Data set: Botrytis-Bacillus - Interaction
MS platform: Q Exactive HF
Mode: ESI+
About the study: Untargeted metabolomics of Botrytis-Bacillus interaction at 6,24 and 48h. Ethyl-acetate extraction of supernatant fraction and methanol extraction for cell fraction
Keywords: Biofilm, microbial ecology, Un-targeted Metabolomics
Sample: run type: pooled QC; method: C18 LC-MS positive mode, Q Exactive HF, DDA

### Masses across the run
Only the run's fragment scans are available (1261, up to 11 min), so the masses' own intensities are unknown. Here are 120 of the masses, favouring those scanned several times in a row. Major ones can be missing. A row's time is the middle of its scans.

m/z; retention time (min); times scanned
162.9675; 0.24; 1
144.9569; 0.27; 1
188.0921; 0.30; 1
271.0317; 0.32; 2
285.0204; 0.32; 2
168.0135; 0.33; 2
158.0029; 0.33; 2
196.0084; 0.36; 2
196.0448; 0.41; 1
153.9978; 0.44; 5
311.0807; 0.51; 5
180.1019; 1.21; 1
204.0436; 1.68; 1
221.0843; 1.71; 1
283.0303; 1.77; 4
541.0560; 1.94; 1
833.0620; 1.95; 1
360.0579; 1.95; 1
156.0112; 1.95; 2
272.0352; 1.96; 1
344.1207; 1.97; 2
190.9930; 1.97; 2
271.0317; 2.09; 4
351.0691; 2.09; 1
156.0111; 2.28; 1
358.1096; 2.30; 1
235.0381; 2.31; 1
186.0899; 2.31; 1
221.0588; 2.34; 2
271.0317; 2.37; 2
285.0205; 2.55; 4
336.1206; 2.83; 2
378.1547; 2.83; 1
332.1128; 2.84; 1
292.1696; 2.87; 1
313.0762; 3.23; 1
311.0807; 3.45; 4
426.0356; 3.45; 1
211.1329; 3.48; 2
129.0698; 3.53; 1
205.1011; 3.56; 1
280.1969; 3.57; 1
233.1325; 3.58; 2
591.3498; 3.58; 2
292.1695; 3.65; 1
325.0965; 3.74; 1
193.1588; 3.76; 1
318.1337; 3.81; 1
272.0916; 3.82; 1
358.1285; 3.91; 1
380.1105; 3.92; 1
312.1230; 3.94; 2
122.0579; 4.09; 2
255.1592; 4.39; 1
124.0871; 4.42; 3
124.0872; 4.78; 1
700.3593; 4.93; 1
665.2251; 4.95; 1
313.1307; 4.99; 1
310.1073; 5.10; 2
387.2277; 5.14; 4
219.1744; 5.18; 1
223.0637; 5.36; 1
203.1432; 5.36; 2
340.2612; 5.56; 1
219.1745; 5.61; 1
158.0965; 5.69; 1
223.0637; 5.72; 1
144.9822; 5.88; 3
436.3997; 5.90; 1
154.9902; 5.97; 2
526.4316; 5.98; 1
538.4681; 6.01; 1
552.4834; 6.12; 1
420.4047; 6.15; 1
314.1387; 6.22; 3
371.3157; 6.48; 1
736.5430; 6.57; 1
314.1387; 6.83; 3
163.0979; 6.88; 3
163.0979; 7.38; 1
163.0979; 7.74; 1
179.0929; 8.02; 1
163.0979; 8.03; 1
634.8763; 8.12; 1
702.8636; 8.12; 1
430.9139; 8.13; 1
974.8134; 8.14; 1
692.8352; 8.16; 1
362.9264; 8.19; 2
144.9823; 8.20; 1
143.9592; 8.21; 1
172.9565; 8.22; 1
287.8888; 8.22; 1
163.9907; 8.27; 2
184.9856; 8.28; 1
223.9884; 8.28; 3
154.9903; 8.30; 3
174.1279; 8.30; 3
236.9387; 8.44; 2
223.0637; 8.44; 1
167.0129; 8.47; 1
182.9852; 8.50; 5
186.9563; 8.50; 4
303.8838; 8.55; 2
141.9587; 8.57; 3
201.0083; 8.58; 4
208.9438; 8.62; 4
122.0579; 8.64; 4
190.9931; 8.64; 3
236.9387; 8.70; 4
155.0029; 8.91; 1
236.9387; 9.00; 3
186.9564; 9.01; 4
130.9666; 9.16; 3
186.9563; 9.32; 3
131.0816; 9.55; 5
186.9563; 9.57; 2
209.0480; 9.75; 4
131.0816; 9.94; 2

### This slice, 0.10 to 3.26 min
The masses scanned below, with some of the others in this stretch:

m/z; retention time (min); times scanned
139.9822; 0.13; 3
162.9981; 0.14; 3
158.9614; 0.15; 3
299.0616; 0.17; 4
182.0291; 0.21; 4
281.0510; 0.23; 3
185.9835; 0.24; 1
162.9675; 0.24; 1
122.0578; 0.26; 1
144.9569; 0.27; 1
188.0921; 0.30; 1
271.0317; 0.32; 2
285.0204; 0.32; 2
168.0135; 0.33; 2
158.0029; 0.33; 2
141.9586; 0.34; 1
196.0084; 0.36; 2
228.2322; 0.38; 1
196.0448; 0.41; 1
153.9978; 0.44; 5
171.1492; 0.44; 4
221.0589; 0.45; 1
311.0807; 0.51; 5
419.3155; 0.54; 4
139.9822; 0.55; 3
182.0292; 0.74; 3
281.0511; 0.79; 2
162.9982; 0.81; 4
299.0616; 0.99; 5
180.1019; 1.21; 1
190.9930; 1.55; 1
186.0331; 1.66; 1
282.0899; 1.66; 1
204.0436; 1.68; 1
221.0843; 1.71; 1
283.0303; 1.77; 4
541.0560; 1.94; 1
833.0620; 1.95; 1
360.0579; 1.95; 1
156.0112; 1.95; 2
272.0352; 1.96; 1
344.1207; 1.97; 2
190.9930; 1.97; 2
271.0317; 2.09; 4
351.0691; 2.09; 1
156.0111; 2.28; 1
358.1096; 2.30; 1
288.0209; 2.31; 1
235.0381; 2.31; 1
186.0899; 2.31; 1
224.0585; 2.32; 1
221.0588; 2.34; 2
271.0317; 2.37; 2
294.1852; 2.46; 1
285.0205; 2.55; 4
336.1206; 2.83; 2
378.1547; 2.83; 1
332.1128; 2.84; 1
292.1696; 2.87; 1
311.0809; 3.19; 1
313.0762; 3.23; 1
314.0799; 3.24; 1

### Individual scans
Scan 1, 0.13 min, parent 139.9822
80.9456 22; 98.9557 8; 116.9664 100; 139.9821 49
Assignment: Likely inorganic or metal-containing ion. Estimated probability 0.80.

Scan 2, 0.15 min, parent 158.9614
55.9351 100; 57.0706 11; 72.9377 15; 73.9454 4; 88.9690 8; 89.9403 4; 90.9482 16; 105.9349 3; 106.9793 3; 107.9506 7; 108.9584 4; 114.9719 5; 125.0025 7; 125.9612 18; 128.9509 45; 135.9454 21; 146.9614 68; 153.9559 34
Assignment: Likely salt cluster ion. Estimated probability 0.80.

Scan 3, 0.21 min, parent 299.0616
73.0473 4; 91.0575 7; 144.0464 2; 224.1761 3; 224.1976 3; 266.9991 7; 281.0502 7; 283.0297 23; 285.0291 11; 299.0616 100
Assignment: Likely metal adduct ion. Estimated probability 0.52.

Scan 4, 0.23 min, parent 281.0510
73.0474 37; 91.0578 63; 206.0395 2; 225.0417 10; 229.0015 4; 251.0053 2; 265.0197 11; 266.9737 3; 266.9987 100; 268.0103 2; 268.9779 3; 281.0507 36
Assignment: Likely siloxane background ion. Estimated probability 0.95.

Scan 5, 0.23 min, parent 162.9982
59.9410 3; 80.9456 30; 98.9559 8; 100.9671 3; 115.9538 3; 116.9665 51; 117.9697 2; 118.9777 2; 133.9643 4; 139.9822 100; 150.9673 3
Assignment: Likely inorganic or metal-containing ion. Estimated probability 0.80.

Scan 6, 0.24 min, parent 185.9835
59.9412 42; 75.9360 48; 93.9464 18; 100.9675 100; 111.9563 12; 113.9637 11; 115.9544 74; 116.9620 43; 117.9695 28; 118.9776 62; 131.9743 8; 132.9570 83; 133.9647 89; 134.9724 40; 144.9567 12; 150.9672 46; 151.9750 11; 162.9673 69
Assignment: Likely inorganic or metal-containing ion. Estimated probability 0.80.

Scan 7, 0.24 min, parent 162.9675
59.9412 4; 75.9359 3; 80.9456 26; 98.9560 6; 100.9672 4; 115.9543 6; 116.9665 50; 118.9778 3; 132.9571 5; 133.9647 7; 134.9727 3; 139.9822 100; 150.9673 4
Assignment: Likely inorganic or metal-containing ion. Estimated probability 0.80.

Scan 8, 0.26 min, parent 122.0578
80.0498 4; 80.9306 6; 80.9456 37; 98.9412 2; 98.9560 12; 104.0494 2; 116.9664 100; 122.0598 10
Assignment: Likely inorganic or metal-containing ion. Estimated probability 0.80.

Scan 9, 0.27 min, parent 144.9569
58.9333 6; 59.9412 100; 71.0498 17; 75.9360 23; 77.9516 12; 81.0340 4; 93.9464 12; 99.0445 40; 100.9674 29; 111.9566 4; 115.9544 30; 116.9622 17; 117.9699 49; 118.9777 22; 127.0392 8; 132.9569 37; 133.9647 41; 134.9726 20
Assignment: Likely inorganic or metal-containing ion. Estimated probability 0.80.

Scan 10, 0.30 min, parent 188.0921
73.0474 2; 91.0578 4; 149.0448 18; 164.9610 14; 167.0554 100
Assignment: Likely siloxane background ion. Estimated probability 0.95.

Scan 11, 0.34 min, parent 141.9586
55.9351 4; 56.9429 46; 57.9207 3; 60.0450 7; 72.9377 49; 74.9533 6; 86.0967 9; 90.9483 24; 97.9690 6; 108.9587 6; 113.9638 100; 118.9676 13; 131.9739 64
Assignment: Likely inorganic or metal-containing ion. Estimated probability 0.80.

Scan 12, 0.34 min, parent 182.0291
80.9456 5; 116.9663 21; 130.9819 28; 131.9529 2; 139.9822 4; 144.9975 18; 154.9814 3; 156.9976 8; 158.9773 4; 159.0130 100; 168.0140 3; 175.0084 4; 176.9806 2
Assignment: Likely inorganic or metal-containing ion. This scan alone may not settle the call. Estimated probability 0.78.

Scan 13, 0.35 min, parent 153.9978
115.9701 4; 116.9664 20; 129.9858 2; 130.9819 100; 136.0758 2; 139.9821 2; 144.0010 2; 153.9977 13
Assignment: Likely inorganic or metal-containing ion. Estimated probability 0.80.

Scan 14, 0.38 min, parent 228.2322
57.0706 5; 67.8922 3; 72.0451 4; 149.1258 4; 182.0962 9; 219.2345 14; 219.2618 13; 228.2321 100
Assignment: Best ion formula, uncertain: C14H30NO+. This scan alone may not settle the call.

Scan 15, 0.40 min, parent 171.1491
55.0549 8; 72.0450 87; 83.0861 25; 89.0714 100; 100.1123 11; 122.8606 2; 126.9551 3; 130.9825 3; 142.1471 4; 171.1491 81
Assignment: C9H19N2O+; most likely C9H18N2O as [M+H]+. No structure assigned. Estimated probability 0.89.
Structure candidates for C9H18N2O [M+H]+, most likely first:
- 3-Cyclohexyl-1,1-dimethylurea, CN(C)C(=O)NC1CCCCC1: 28%
- other: 72%
Peak formulas, by exact mass:
- 55.0549 = C4H7+
- 72.0450 = C3H6NO+ (loss of C6H13N)
- 83.0861 = C6H11+ (loss of C3H8N2O)
- 89.0714 = C3H9N2O+ (loss of C6H10)
- 100.1123 = C6H14N+ (loss of C3H5NO)
- 171.1491 = precursor

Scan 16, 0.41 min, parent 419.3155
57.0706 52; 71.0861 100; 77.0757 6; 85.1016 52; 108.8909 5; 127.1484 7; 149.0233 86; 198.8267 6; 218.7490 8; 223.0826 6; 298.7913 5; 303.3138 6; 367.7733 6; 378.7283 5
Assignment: C26H43O4+; most likely C26H42O4 as [M+H]+. No structure assigned. Estimated probability 0.96. Likely class: Benzene and substituted derivatives.
Peak formulas, by exact mass:
- 57.0706 = C4H9+
- 71.0861 = C5H11+
- 85.1016 = C6H13+
- 127.1484 = C9H19+
- 149.0233 = C8H5O3+

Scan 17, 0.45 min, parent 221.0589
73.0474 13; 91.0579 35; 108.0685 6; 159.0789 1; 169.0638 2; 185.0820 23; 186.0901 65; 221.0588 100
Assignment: C10H10ClN4+; most likely C10H9ClN4 as [M+H]+. No structure assigned. Estimated probability 0.87.
Structure candidates for C10H9ClN4 [M+H]+, most likely first:
- Nc1ccc(Nc2nccc(Cl)n2)cc1 (in silico): 17%
- 4-N-(5-chloropyrimidin-2-yl)benzene-1,4-diamine, Nc1ccc(Nc2ncc(Cl)cn2)cc1: 12%
- other: 71%
Peak formulas, by exact mass:
- 185.0820 = C10H9N4+ (loss of HCl)
- 186.0901 = C10H10N4+•
- 221.0588 = precursor

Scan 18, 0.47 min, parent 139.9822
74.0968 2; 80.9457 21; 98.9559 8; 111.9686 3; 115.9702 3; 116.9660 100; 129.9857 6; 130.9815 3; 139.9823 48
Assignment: Likely inorganic or metal-containing ion. Estimated probability 0.80.

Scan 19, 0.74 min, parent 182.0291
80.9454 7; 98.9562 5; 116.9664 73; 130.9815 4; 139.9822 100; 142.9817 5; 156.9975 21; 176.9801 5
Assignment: Likely inorganic or metal-containing ion. Estimated probability 0.80.

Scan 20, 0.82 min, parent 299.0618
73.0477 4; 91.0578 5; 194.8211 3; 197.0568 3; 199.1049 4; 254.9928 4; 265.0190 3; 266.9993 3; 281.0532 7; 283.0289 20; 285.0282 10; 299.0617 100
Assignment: Likely metal adduct ion. Estimated probability 0.52.

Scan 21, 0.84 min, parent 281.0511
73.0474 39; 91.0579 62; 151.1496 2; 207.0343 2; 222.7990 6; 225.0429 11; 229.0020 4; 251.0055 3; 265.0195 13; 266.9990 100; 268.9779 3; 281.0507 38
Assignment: Likely siloxane background ion. Estimated probability 0.95.

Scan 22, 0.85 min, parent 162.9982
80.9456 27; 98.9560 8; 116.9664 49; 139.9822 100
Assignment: Likely inorganic or metal-containing ion. Estimated probability 0.80.

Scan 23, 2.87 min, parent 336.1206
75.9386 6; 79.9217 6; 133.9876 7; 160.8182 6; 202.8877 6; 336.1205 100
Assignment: Best ion formula, uncertain: C18H19NNaO4+.

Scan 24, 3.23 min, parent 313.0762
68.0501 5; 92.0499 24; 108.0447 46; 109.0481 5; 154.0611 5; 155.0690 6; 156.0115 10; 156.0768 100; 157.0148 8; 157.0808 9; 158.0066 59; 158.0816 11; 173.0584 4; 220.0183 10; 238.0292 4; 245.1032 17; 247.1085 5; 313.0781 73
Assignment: Low-mass fragments fit 156.0768 C6H10N3O2+, 154.0611 C6H8N3O2+, 108.0447 C6H6NO+, 92.0499 C6H6N+. Tentative formulas, best first: C12H14FN4O3S+, score 0.14.

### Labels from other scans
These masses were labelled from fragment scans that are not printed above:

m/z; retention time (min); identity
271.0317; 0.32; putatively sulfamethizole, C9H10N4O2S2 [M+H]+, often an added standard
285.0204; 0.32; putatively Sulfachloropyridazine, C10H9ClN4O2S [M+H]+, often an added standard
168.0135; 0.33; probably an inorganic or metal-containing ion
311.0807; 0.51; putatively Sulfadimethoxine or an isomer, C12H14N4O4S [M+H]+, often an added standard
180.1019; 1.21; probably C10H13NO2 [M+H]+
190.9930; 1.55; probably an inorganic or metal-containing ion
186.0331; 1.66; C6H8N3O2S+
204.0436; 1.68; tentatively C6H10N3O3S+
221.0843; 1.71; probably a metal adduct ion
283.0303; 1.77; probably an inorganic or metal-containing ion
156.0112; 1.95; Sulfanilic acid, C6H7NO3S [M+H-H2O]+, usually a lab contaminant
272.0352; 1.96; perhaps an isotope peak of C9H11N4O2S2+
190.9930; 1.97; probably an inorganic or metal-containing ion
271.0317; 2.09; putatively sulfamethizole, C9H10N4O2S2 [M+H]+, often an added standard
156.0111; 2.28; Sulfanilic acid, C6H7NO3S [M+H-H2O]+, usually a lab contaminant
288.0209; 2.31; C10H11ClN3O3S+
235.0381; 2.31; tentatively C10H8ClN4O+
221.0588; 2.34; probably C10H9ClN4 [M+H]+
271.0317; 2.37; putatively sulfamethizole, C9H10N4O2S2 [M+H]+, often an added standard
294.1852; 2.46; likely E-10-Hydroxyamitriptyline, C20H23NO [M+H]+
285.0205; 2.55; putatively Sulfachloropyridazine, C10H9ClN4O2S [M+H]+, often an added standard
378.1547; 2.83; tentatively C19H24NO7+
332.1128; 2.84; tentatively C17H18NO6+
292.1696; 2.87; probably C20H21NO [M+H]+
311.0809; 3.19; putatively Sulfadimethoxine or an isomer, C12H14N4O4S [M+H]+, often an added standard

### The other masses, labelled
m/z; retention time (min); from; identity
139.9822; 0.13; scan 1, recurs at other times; probably an inorganic or metal-containing ion (perhaps background, or a peak's tail)
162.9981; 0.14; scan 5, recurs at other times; probably an inorganic or metal-containing ion (perhaps background, or a peak's tail)
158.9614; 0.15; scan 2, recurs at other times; probably a salt cluster ion (perhaps background, or a peak's tail)
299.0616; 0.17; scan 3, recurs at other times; probably a metal adduct ion (perhaps background, or a peak's tail)
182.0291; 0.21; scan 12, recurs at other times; probably an inorganic or metal-containing ion (perhaps background, or a peak's tail)
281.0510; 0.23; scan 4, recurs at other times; probably a siloxane background ion (perhaps background, or a peak's tail)
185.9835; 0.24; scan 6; probably an inorganic or metal-containing ion
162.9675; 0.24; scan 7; probably an inorganic or metal-containing ion
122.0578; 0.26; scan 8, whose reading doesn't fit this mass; no label
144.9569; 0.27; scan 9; probably an inorganic or metal-containing ion
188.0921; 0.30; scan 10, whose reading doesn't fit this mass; no label
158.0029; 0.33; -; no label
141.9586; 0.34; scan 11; probably an inorganic or metal-containing ion
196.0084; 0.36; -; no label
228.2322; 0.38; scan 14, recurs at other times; tentatively C14H30NO+ (perhaps background, or a peak's tail)
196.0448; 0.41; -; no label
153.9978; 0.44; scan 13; probably an inorganic or metal-containing ion
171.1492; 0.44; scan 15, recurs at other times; probably C9H18N2O [M+H]+ (perhaps background, or a peak's tail)
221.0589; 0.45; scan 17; probably C10H9ClN4 [M+H]+
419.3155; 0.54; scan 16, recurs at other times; probably C26H42O4 [M+H]+ (perhaps background, or a peak's tail)
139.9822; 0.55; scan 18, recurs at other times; probably an inorganic or metal-containing ion (perhaps background, or a peak's tail)
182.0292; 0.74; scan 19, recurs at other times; probably an inorganic or metal-containing ion (perhaps background, or a peak's tail)
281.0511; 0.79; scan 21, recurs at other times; probably a siloxane background ion (perhaps background, or a peak's tail)
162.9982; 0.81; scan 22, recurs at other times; probably an inorganic or metal-containing ion (perhaps background, or a peak's tail)
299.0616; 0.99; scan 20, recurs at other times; probably a metal adduct ion (perhaps background, or a peak's tail)
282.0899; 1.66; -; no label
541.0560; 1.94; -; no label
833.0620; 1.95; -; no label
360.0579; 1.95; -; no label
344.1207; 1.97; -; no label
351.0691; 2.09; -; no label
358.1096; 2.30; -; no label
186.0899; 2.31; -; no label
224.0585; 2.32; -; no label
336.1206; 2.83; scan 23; tentatively C18H19NNaO4+
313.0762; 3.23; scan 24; no label
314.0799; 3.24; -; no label